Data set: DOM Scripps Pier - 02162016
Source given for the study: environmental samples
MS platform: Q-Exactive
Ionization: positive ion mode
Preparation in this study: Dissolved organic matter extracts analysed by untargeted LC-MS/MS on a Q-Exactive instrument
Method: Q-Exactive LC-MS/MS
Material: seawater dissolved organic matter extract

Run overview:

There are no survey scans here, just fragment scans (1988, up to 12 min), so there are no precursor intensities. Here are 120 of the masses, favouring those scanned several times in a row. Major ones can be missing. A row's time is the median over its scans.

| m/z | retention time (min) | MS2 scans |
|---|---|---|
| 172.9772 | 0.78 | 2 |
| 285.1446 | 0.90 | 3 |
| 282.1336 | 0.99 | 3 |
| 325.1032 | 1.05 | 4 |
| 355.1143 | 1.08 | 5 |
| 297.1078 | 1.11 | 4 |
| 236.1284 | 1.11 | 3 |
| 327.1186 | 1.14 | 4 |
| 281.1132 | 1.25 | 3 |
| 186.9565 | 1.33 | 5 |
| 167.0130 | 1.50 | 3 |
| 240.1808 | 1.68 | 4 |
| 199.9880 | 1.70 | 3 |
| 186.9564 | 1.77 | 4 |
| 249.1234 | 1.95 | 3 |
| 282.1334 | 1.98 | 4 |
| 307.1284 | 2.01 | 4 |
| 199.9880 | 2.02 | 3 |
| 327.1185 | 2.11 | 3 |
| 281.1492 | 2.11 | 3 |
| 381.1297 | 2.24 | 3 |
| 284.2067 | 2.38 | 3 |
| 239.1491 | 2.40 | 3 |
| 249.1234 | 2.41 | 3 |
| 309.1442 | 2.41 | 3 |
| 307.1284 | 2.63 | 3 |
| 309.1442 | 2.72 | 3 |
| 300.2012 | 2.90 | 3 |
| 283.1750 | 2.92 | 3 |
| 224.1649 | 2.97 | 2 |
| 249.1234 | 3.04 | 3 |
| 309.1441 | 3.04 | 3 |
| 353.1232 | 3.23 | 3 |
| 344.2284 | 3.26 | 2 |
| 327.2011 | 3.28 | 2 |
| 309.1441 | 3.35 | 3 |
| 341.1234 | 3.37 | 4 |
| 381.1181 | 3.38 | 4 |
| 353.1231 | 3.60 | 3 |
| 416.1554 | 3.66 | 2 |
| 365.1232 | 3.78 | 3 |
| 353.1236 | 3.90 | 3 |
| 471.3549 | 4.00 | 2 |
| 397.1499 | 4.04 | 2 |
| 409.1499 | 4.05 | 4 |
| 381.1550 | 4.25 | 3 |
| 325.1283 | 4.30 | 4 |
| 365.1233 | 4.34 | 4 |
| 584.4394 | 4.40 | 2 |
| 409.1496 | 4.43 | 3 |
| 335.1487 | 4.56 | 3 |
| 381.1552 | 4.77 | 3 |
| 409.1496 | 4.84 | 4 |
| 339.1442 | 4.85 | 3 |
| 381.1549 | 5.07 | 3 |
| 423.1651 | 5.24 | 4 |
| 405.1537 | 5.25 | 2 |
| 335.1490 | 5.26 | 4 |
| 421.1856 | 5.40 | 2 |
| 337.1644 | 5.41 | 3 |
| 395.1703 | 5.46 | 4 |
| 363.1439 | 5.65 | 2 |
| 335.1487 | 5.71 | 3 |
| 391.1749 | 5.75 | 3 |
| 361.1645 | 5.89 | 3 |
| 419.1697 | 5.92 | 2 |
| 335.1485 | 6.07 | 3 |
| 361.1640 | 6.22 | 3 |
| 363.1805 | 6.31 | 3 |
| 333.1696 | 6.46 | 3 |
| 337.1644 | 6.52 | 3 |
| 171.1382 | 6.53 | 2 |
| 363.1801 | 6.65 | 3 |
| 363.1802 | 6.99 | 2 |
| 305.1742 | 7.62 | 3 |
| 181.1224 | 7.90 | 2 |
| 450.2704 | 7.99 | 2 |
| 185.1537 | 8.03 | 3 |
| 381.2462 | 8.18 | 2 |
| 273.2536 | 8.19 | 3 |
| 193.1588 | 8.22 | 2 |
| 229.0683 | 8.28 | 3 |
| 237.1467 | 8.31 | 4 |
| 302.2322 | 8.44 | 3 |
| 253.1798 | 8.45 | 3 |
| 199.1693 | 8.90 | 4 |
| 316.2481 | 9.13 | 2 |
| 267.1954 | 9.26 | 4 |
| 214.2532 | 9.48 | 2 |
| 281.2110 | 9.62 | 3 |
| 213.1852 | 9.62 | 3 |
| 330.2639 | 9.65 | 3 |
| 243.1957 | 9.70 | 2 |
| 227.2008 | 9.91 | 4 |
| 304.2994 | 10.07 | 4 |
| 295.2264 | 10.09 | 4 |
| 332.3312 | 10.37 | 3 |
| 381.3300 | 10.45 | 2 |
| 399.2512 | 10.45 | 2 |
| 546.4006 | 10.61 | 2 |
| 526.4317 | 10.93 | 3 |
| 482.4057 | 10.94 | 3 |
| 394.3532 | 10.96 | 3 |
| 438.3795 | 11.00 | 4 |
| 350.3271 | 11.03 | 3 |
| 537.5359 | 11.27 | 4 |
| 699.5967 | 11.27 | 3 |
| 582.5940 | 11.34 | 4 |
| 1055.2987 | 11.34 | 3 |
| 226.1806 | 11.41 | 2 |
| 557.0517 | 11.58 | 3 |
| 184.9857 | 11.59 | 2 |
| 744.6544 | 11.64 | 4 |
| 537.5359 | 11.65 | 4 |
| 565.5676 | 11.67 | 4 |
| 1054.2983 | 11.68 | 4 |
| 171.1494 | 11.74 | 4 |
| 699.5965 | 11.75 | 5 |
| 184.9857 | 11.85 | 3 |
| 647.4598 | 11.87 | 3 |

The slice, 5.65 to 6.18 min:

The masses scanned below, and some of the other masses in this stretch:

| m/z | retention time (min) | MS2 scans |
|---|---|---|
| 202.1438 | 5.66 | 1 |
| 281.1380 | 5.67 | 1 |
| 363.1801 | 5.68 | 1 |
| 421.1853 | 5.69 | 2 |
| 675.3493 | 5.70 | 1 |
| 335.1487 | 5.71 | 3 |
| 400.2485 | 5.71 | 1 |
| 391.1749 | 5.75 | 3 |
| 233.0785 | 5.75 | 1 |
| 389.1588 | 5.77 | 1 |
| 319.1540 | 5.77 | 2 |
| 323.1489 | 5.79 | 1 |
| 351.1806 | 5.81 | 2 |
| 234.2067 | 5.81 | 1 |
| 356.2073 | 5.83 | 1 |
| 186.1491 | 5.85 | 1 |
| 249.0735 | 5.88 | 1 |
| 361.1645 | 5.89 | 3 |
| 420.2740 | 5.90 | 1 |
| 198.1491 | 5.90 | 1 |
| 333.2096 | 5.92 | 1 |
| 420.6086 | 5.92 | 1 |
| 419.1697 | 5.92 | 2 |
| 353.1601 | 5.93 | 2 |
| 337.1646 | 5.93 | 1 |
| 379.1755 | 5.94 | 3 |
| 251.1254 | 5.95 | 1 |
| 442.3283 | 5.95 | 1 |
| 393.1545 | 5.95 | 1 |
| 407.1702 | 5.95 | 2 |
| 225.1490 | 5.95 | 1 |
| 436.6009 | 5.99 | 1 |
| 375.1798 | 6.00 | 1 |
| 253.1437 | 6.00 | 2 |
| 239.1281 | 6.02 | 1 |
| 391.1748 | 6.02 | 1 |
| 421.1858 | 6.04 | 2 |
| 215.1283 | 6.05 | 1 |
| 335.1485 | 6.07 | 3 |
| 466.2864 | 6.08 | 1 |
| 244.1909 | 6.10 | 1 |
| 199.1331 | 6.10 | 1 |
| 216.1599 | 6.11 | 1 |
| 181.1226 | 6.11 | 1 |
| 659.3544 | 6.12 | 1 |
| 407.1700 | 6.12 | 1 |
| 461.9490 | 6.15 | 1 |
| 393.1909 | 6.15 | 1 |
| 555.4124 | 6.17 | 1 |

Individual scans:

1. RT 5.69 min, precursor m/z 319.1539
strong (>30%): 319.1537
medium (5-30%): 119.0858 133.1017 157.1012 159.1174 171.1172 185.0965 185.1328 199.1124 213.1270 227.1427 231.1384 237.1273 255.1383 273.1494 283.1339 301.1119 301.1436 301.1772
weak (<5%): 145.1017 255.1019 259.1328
Ion formula C18H23O5+; adduct and structure open. (p = 1.00).
Peak assignments: 319.1537 = C18H23O5+ (precursor); 301.1436 = C18H21O4+ loss of H2O; 283.1339 = C18H19O3+ loss of 2 H2O; 273.1494 = C17H21O3+ loss of CH2O2; 259.1328 = C16H19O3+ loss of C2H4O2; 255.1383 = C17H19O2+ loss of CH2O2 + H2O; 255.1019 = C16H15O3+; 237.1273 = C17H17O+; 231.1384 = C15H19O2+ loss of C3H4O3; 227.1427 = C16H19O+ loss of C2H4O4; 213.1270 = C15H17O+ loss of C3H6O4; 199.1124 = C14H15O+ loss of C4H8O4; 185.1328 = C14H17+ loss of C4H6O5; 185.0965 = C13H13O+ loss of C5H10O4; 171.1172 = C13H15+ loss of C5H8O5; 159.1174 = C12H15+ loss of C6H8O5; 157.1012 = C12H13+ loss of C6H10O5; 145.1017 = C11H13+ loss of C7H10O5; 133.1017 = C10H13+ loss of C8H10O5; 119.0858 = C9H11+

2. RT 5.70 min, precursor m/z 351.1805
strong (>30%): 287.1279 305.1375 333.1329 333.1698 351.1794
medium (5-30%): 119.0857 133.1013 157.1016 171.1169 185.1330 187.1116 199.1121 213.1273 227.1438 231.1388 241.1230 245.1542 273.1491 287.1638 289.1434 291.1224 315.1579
C19H27O6+; most likely C19H26O6 as [M+H]+. No structure assigned. (p = 0.87).
Peak assignments: 351.1794 = C19H27O6+ (precursor); 333.1698 = C19H25O5+ loss of H2O; 291.1224 = C16H19O5+ loss of C3H8O; 289.1434 = C17H21O4+ loss of C2H6O2; 287.1638 = C18H23O3+ loss of CH2O2 + H2O; 287.1279 = C17H19O4+; 273.1491 = C17H21O3+ loss of C2H6O3; 245.1542 = C16H21O2+ loss of C3H6O4; 241.1230 = C16H17O2+; 231.1388 = C15H19O2+ loss of C4H8O4; 227.1438 = C16H19O+ loss of C3H8O5; 213.1273 = C15H17O+ loss of C4H10O5; 199.1121 = C14H15O+ loss of C5H12O5; 187.1116 = C13H15O+ loss of C6H12O5; 185.1330 = C14H17+ loss of C5H10O6; 171.1169 = C13H15+ loss of C6H12O6; 157.1016 = C12H13+ loss of C7H14O6; 133.1013 = C10H13+; 119.0857 = C9H11+

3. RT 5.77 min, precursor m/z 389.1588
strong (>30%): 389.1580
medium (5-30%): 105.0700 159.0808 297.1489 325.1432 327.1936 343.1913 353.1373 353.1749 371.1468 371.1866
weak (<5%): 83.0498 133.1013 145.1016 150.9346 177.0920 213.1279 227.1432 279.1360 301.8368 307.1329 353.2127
Neutral losses: 2 H2O to 353.1373, CH2O2 + H2O to 325.1432, C6H8O6 to 213.1279. By mass alone: 145.1016 C11H13+, 133.1013 C10H13+, 105.0700 C8H9+, 83.0498 C5H7O+. Formula: undetermined. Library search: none.

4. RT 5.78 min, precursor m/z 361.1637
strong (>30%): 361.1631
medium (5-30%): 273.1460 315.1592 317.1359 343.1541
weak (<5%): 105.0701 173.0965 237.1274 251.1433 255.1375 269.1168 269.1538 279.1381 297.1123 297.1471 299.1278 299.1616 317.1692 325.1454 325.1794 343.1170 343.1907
Tentative composition C20H25O6+. Possibly formed in the source. (p = 0.80).
Peak assignments: 361.1631 = C20H25O6+ (precursor); 343.1541 = C20H23O5+ loss of H2O; 325.1454 = C20H21O4+ loss of 2 H2O; 315.1592 = C19H23O4+ loss of CH2O2; 299.1278 = C18H19O4+ loss of C2H6O2; 297.1123 = C18H17O4+; 279.1381 = C19H19O2+; 269.1538 = C18H21O2+ loss of C2H4O4; 269.1168 = C17H17O3+ loss of C3H8O3; 255.1375 = C17H19O2+ loss of C3H6O4; 251.1433 = C18H19O+ loss of C2H6O5; 237.1274 = C17H17O+ loss of C3H8O5; 173.0965 = C12H13O+ loss of C8H12O5; 105.0701 = C8H9+

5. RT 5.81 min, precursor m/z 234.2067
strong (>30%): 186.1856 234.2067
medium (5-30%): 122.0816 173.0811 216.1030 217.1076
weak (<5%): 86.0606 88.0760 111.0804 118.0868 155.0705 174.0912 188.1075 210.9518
Tentatively N,N-bis(2-hydroxyethyl)octan-1-amine oxide, CCCCCCCC[N+]([O-])(CCO)CCO (C12H27NO3, [M+H]+). (p = 0.51).
Peak assignments: 234.2067 = C12H28NO3+ (precursor); 186.1856 = C11H24NO+ loss of CH4O2; 122.0816 = C4H12NO3+ loss of C8H16; 88.0760 = C4H10NO+ loss of C8H18O2
Possible structures for C12H27NO3 [M+H]+ (probability): N,N-bis(2-hydroxyethyl)octan-1-amine oxide, CCCCCCCC[N+]([O-])(CCO)CCO, p=51%; none of these, p=49%

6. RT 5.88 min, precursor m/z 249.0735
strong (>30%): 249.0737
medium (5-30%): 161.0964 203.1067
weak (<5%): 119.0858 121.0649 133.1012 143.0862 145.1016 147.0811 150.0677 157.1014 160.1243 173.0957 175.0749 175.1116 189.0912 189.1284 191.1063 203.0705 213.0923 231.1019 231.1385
Ion formula C11H14NaO5+; adduct and structure open. Another ion of the same compound would help confirm this.

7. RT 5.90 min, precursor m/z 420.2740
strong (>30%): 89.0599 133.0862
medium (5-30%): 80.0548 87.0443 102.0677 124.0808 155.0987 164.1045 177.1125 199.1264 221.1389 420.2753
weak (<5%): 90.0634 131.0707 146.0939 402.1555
By mass alone: 133.0862 C6H13O3+, 89.0599 C4H9O2+, 87.0443 C4H7O2+. Commonly read as 133.0862 (polyethylene glycol unit), 89.0599 (polyethylene glycol unit), though other structures fit. Tentative formulas, best first: C24H38NO5+, score 0.27. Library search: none.

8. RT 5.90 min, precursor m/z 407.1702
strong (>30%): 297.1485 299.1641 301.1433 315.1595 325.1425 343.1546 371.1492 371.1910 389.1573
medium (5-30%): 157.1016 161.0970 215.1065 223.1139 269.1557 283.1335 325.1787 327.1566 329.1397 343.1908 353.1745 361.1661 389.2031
Neutral losses: 2 H2O to 371.1492, CH2O2 to 361.1661, CH2O2 + H2O to 343.1546. By mass alone: 157.1016 C12H13+. Formula: undetermined. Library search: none.

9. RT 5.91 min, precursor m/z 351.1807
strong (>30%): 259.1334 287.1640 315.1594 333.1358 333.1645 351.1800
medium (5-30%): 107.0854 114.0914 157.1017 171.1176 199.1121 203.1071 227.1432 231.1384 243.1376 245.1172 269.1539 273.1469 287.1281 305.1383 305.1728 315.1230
C19H27O6+; most likely C19H26O6 as [M+H]+. No structure assigned. (p = 0.88).
Peak assignments: 351.1800 = C19H27O6+ (precursor); 315.1594 = C19H23O4+ loss of 2 H2O; 305.1383 = C17H21O5+ loss of C2H6O; 287.1640 = C18H23O3+ loss of CH2O2 + H2O; 287.1281 = C17H19O4+; 269.1539 = C18H21O2+; 259.1334 = C16H19O3+ loss of C3H8O3; 245.1172 = C15H17O3+ loss of C4H10O3; 243.1376 = C16H19O2+ loss of C3H8O4; 231.1384 = C15H19O2+ loss of C4H8O4; 227.1432 = C16H19O+ loss of C3H8O5; 203.1071 = C13H15O2+ loss of C6H12O4; 199.1121 = C14H15O+ loss of C5H12O5; 171.1176 = C13H15+ loss of C6H12O6; 157.1017 = C12H13+ loss of C7H14O6; 107.0854 = C8H11+

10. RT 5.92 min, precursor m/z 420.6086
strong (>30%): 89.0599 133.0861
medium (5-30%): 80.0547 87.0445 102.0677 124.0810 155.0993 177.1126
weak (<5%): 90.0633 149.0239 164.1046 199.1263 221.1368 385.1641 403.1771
By mass alone: 133.0861 C6H13O3+, 89.0599 C4H9O2+, 87.0445 C4H7O2+. Commonly read as 133.0861 (polyethylene glycol unit), 89.0599 (polyethylene glycol unit), though other structures fit. Formula: undetermined. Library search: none.

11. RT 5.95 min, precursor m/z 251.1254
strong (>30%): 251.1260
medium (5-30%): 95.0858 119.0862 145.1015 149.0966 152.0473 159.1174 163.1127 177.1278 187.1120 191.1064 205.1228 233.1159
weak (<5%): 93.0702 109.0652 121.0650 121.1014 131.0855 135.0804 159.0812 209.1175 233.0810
C12H20NaO4+; most likely C12H20O4 as [M+Na]+. No structure assigned. A better scan would help confirm this. (p = 0.81).
Peak assignments: 251.1260 = C12H20NaO4+ (precursor); 233.1159 = C12H18NaO3+ loss of H2O; 209.1175 = C12H17O3+; 191.1064 = C12H15O2+; 177.1278 = C12H17O+; 163.1127 = C11H15O+; 159.1174 = C12H15+; 159.0812 = C11H11O+; 149.0966 = C10H13O+; 145.1015 = C11H13+; 135.0804 = C9H11O+; 131.0855 = C10H11+; 121.1014 = C9H13+ loss of C3H7NaO4; 121.0650 = C8H9O+; 119.0862 = C9H11+; 109.0652 = C7H9O+ loss of C5H11NaO3; 95.0858 = C7H11+ loss of C5H9NaO4; 93.0702 = C7H9+ loss of C5H11NaO4

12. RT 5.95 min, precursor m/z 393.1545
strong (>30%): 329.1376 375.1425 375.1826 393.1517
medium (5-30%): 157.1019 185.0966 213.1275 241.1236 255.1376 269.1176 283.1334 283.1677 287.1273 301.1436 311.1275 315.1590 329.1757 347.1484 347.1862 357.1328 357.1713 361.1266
Neutral losses: 2 H2O to 357.1328, CH2O2 to 347.1484, CH2O2 + H2O to 329.1376. By mass alone: 157.1019 C12H13+. Formula: undetermined. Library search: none.

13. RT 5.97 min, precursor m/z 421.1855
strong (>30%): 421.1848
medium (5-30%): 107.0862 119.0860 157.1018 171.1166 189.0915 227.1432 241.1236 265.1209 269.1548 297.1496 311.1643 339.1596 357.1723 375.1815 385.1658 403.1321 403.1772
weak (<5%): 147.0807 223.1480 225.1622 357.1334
C22H29O8+; most likely C22H28O8 as [M+H]+. No structure assigned. (p = 0.83).
Peak assignments: 421.1848 = C22H29O8+ (precursor); 403.1772 = C22H27O7+ loss of H2O; 385.1658 = C22H25O6+ loss of 2 H2O; 375.1815 = C21H27O6+ loss of CH2O2; 357.1334 = C20H21O6+; 339.1596 = C21H23O4+; 311.1643 = C20H23O3+ loss of C2H6O5; 297.1496 = C19H21O3+ loss of C3H8O5; 269.1548 = C18H21O2+ loss of C4H8O6; 241.1236 = C16H17O2+ loss of C6H12O6; 227.1432 = C16H19O+ loss of C6H10O7; 223.1480 = C17H19+ loss of C5H10O8; 189.0915 = C12H13O2+; 171.1166 = C13H15+; 157.1018 = C12H13+; 147.0807 = C10H11O+; 119.0860 = C9H11+; 107.0862 = C8H11+

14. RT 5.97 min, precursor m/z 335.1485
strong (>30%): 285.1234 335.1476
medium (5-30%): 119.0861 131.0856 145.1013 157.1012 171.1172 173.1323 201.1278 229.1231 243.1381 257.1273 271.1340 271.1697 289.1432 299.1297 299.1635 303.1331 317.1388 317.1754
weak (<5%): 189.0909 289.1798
C18H23O6+; most likely C18H22O6 as [M+H]+. No structure assigned. (p = 0.82).
Peak assignments: 335.1476 = C18H23O6+ (precursor); 317.1388 = C18H21O5+ loss of H2O; 289.1432 = C17H21O4+ loss of CH2O2; 271.1340 = C17H19O3+ loss of CH2O2 + H2O; 243.1381 = C16H19O2+ loss of C2H4O4; 229.1231 = C15H17O2+ loss of C3H6O4; 201.1278 = C14H17O+ loss of C4H6O5; 189.0909 = C12H13O2+ loss of C6H10O4; 173.1323 = C13H17+ loss of C5H6O6; 171.1172 = C13H15+ loss of C5H8O6; 157.1012 = C12H13+ loss of C6H10O6; 145.1013 = C11H13+ loss of C7H10O6; 131.0856 = C10H11+; 119.0861 = C9H11+

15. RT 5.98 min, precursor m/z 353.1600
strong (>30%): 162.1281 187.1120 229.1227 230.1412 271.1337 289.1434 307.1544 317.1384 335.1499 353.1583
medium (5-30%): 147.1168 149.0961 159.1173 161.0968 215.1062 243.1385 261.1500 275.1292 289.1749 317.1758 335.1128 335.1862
C18H25O7+; most likely C18H24O7 as [M+H]+. No structure assigned. (p = 0.87).
Peak assignments: 353.1583 = C18H25O7+ (precursor); 335.1499 = C18H23O6+ loss of H2O; 317.1384 = C18H21O5+ loss of 2 H2O; 307.1544 = C17H23O5+ loss of CH2O2; 289.1434 = C17H21O4+ loss of CH2O2 + H2O; 275.1292 = C16H19O4+ loss of C2H6O3; 271.1337 = C17H19O3+; 261.1500 = C16H21O3+ loss of C2H4O4; 243.1385 = C16H19O2+ loss of C2H6O5; 229.1227 = C15H17O2+ loss of C3H8O5; 215.1062 = C14H15O2+ loss of C4H10O5; 187.1120 = C13H15O+ loss of C5H10O6; 161.0968 = C11H13O+ loss of C7H12O6; 159.1173 = C12H15+ loss of C6H10O7; 149.0961 = C10H13O+; 147.1168 = C11H15+
Possible structures for C18H24O7 [M+H]+ (probability): CC1C(=O)OC2CC34C5CC(C(C)(C)C)C3C(O)OC4(C(=O)O5)C21O, p=8%; CC(=O)C1=C(C(=O)O)OC2C(O)C3(O)CCCCC3C(C)(C1=O)C2C, p=4%; none of these, p=88%

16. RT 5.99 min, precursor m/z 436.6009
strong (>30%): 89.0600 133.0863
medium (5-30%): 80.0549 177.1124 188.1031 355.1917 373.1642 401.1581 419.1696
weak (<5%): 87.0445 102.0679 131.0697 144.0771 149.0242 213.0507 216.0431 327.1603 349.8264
By mass alone: 133.0863 C6H13O3+, 89.0600 C4H9O2+. Commonly read as 133.0863 (polyethylene glycol unit), 89.0600 (polyethylene glycol unit), though other structures fit. Formula: undetermined. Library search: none.

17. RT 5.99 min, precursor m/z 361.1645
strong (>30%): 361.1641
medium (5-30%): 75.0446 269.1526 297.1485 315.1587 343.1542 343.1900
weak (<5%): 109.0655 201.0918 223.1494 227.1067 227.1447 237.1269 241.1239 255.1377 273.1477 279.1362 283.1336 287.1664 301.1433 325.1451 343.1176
C20H25O6+; most likely C20H24O6 as [M+H]+. No structure assigned. (p = 0.83).
Peak assignments: 361.1641 = C20H25O6+ (precursor); 343.1542 = C20H23O5+ loss of H2O; 325.1451 = C20H21O4+ loss of 2 H2O; 315.1587 = C19H23O4+ loss of CH2O2; 301.1433 = C18H21O4+ loss of C2H4O2; 297.1485 = C19H21O3+ loss of CH2O2 + H2O; 283.1336 = C18H19O3+ loss of C2H6O3; 255.1377 = C17H19O2+ loss of C3H6O4; 237.1269 = C17H17O+ loss of C3H8O5; 227.1067 = C15H15O2+ loss of C5H10O4; 223.1494 = C17H19+ loss of C3H6O6; 201.0918 = C13H13O2+ loss of C7H12O4; 109.0655 = C7H9O+; 75.0446 = C3H7O2+

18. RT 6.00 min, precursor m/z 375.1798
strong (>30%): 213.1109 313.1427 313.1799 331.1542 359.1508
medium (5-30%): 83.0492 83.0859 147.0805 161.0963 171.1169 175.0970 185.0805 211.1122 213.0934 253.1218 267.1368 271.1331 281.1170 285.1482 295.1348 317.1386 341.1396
Tentative composition C21H27O6+. (p = 0.57).
Peak assignments: 359.1508 = C20H23O6+ loss of CH4; 341.1396 = C20H21O5+; 331.1542 = C19H23O5+ loss of C2H4O; 317.1386 = C18H21O5+ loss of C3H6O; 313.1799 = C20H25O3+ loss of CH2O3; 313.1427 = C19H21O4+ loss of C2H6O2; 285.1482 = C18H21O3+ loss of C3H6O3; 281.1170 = C18H17O3+; 271.1331 = C17H19O3+ loss of C4H8O3; 253.1218 = C17H17O2+ loss of C4H10O4; 211.1122 = C15H15O+ loss of C6H12O5; 185.0805 = C9H13O4+ loss of C12H14O2; 175.0970 = C8H15O4+; 171.1169 = C13H15+; 161.0963 = C11H13O+; 147.0805 = C10H11O+; 83.0859 = C6H11+; 83.0492 = C5H7O+

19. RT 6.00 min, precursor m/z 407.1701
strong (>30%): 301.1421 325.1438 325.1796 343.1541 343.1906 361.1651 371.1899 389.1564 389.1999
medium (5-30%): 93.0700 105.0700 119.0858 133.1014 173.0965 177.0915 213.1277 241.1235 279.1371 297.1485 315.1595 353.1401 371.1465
Neutral losses: CH2O2 to 361.1651, CH2O2 + H2O to 343.1541. By mass alone: 133.1014 C10H13+, 119.0858 C9H11+, 105.0700 C8H9+, 93.0700 C7H9+. Formula: undetermined. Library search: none.

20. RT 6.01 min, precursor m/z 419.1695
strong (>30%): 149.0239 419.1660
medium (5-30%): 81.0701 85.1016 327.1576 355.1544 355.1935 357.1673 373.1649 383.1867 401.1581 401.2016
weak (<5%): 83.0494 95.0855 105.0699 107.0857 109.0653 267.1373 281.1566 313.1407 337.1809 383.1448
Neutral losses: H2O to 401.1581, CH2O2 + H2O to 355.1544. By mass alone: 109.0653 C7H9O+, 107.0857 C8H11+, 105.0699 C8H9+, 95.0855 C7H11+, 85.1016 C6H13+, 83.0494 C5H7O+, 81.0701 C6H9+. Formula: undetermined. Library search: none.

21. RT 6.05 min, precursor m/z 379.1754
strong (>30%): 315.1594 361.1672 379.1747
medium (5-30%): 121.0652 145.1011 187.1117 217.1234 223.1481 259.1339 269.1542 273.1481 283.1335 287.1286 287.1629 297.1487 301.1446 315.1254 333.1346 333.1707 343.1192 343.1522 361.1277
C20H27O7+; most likely C20H26O7 as [M+H]+. No structure assigned. (p = 0.87).
Peak assignments: 379.1747 = C20H27O7+ (precursor); 333.1707 = C19H25O5+ loss of CH2O2; 333.1346 = C18H21O6+ loss of C2H6O; 315.1594 = C19H23O4+ loss of CH2O2 + H2O; 301.1446 = C18H21O4+ loss of C2H6O3; 297.1487 = C19H21O3+; 287.1286 = C17H19O4+ loss of C3H8O3; 283.1335 = C18H19O3+; 273.1481 = C17H21O3+ loss of C3H6O4; 269.1542 = C18H21O2+ loss of C2H6O5; 259.1339 = C16H19O3+ loss of C4H8O4; 223.1481 = C17H19+ loss of C3H8O7; 217.1234 = C14H17O2+ loss of C6H10O5; 187.1117 = C13H15O+ loss of C7H12O6; 145.1011 = C11H13+; 121.0652 = C8H9O+

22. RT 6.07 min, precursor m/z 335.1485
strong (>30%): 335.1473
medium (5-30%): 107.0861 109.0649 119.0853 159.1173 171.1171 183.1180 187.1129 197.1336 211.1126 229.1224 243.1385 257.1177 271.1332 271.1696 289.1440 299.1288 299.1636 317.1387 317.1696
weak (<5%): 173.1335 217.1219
Neutral losses: H2O to 317.1387, CH2O2 to 289.1440, CH2O2 + H2O to 271.1332, C6H8O6 to 159.1173. By mass alone: 173.1335 C13H17+, 171.1171 C13H15+, 159.1173 C12H15+, 119.0853 C9H11+, 109.0649 C7H9O+, 107.0861 C8H11+. Formula: undetermined. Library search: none.

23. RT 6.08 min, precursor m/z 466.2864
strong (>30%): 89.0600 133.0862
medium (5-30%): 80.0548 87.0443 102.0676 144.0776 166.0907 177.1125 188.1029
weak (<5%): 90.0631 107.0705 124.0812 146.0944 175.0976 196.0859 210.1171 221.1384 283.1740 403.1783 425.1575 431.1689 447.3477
By mass alone: 133.0862 C6H13O3+, 89.0600 C4H9O2+, 87.0443 C4H7O2+. Commonly read as 133.0862 (polyethylene glycol unit), 89.0600 (polyethylene glycol unit), though other structures fit. Formula: undetermined. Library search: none.

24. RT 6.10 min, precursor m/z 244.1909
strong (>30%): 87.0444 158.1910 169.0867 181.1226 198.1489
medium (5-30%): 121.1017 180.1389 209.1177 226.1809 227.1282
Ion formula C13H26NO3+; adduct and structure open. (p = 0.98).
Peak assignments: 226.1809 = C13H24NO2+ loss of H2O; 198.1489 = C11H20NO2+ loss of C2H6O; 181.1226 = C11H17O2+; 180.1389 = C11H18NO+; 158.1910 = C10H24N+ loss of C3H2O3; 121.1017 = C9H13+; 87.0444 = C4H7O2+ loss of C9H19NO

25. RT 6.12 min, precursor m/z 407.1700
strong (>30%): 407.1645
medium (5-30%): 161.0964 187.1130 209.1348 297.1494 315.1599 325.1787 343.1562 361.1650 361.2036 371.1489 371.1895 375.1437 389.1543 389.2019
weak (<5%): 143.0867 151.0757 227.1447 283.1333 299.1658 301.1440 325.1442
Neutral losses: CH4O to 375.1437, 2 H2O to 371.1489, CH2O2 to 361.1650. Formula: undetermined. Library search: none.

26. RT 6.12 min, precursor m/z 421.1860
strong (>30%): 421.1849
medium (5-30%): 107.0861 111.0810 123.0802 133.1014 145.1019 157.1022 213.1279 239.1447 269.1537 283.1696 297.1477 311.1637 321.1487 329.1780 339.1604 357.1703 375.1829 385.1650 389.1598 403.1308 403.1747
C22H29O8+; most likely C22H28O8 as [M+H]+. No structure assigned. (p = 0.83).
Peak assignments: 421.1849 = C22H29O8+ (precursor); 403.1747 = C22H27O7+ loss of H2O; 389.1598 = C21H25O7+ loss of CH4O; 385.1650 = C22H25O6+ loss of 2 H2O; 357.1703 = C21H25O5+ loss of CH2O2 + H2O; 339.1604 = C21H23O4+; 321.1487 = C21H21O3+; 311.1637 = C20H23O3+ loss of C2H6O5; 283.1696 = C19H23O2+ loss of C3H6O6; 269.1537 = C18H21O2+ loss of C4H8O6; 213.1279 = C15H17O+; 157.1022 = C12H13+; 145.1019 = C11H13+; 133.1014 = C10H13+; 123.0802 = C8H11O+; 111.0810 = C7H11O+; 107.0861 = C8H11+

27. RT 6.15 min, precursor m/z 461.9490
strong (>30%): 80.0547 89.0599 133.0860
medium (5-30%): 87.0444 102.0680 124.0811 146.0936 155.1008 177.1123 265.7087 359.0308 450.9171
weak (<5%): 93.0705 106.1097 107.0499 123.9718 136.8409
By mass alone: 133.0860 C6H13O3+, 89.0599 C4H9O2+, 87.0444 C4H7O2+. Commonly read as 133.0860 (polyethylene glycol unit), 89.0599 (polyethylene glycol unit), though other structures fit. Formula: undetermined. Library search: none.

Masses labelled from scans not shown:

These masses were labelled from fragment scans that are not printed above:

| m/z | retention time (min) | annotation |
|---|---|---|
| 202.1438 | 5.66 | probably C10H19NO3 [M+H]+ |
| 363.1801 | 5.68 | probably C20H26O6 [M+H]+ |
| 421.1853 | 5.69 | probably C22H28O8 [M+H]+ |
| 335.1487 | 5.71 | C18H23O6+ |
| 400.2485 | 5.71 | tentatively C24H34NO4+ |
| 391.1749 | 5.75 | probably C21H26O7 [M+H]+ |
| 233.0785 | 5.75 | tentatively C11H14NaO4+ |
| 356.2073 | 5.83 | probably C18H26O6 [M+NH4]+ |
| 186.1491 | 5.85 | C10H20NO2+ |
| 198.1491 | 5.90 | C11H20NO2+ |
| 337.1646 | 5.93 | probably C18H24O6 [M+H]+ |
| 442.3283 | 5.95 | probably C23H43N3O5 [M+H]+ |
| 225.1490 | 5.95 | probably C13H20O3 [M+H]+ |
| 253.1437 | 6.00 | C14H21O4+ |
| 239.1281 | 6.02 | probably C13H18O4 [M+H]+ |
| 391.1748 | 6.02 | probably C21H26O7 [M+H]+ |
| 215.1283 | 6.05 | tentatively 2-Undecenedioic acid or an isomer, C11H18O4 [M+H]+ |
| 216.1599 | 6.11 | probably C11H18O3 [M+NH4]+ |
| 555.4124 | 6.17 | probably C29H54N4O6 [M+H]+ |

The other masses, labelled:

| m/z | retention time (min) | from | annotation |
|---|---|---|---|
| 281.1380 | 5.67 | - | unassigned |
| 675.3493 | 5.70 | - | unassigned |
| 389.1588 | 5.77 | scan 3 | unassigned |
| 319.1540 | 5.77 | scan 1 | C18H23O5+ |
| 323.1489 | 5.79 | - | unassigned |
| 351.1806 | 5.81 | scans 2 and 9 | probably C19H26O6 [M+H]+ |
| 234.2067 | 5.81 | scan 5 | tentatively N,N-bis(2-hydroxyethyl)octan-1-amine oxide, C12H27NO3 [M+H]+, usually a lab contaminant |
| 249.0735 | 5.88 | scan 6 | probably C11H14NaO5+ |
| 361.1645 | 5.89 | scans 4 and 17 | probably C20H24O6 [M+H]+ |
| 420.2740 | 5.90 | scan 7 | unassigned |
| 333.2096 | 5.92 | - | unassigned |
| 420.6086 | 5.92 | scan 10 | unassigned |
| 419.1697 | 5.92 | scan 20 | unassigned |
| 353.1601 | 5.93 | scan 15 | probably C18H24O7 [M+H]+ |
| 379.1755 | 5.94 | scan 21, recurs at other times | probably C20H26O7 [M+H]+ (perhaps background, or a peak's tail) |
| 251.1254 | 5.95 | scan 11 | probably C12H20O4 [M+Na]+ |
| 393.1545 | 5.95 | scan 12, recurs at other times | unassigned (perhaps background, or a peak's tail) |
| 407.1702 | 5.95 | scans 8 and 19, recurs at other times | unassigned (perhaps background, or a peak's tail) |
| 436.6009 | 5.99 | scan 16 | unassigned |
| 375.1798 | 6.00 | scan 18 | tentatively C21H27O6+ |
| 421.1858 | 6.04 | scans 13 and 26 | probably C22H28O8 [M+H]+ |
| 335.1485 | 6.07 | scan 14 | probably C18H22O6 [M+H]+ |
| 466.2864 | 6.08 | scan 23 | unassigned |
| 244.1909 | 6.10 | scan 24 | C13H26NO3+ |
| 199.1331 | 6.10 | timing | probably [M+H]+ of the molecule that gives 216.1599 (C11H18O3) |
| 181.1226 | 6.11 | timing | probably [M+H-H2O]+ of the molecule that gives 216.1599 (C11H18O3) |
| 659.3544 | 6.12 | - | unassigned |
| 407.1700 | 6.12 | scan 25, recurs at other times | unassigned (perhaps background, or a peak's tail) |
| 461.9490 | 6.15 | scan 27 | unassigned |
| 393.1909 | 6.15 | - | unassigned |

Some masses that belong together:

- At 6.11 min, 3 masses probably come from one molecule, C11H18O3: 216.1599 [M+NH4]+, 199.1331 [M+H]+ and 181.1226 [M+H-H2O]+.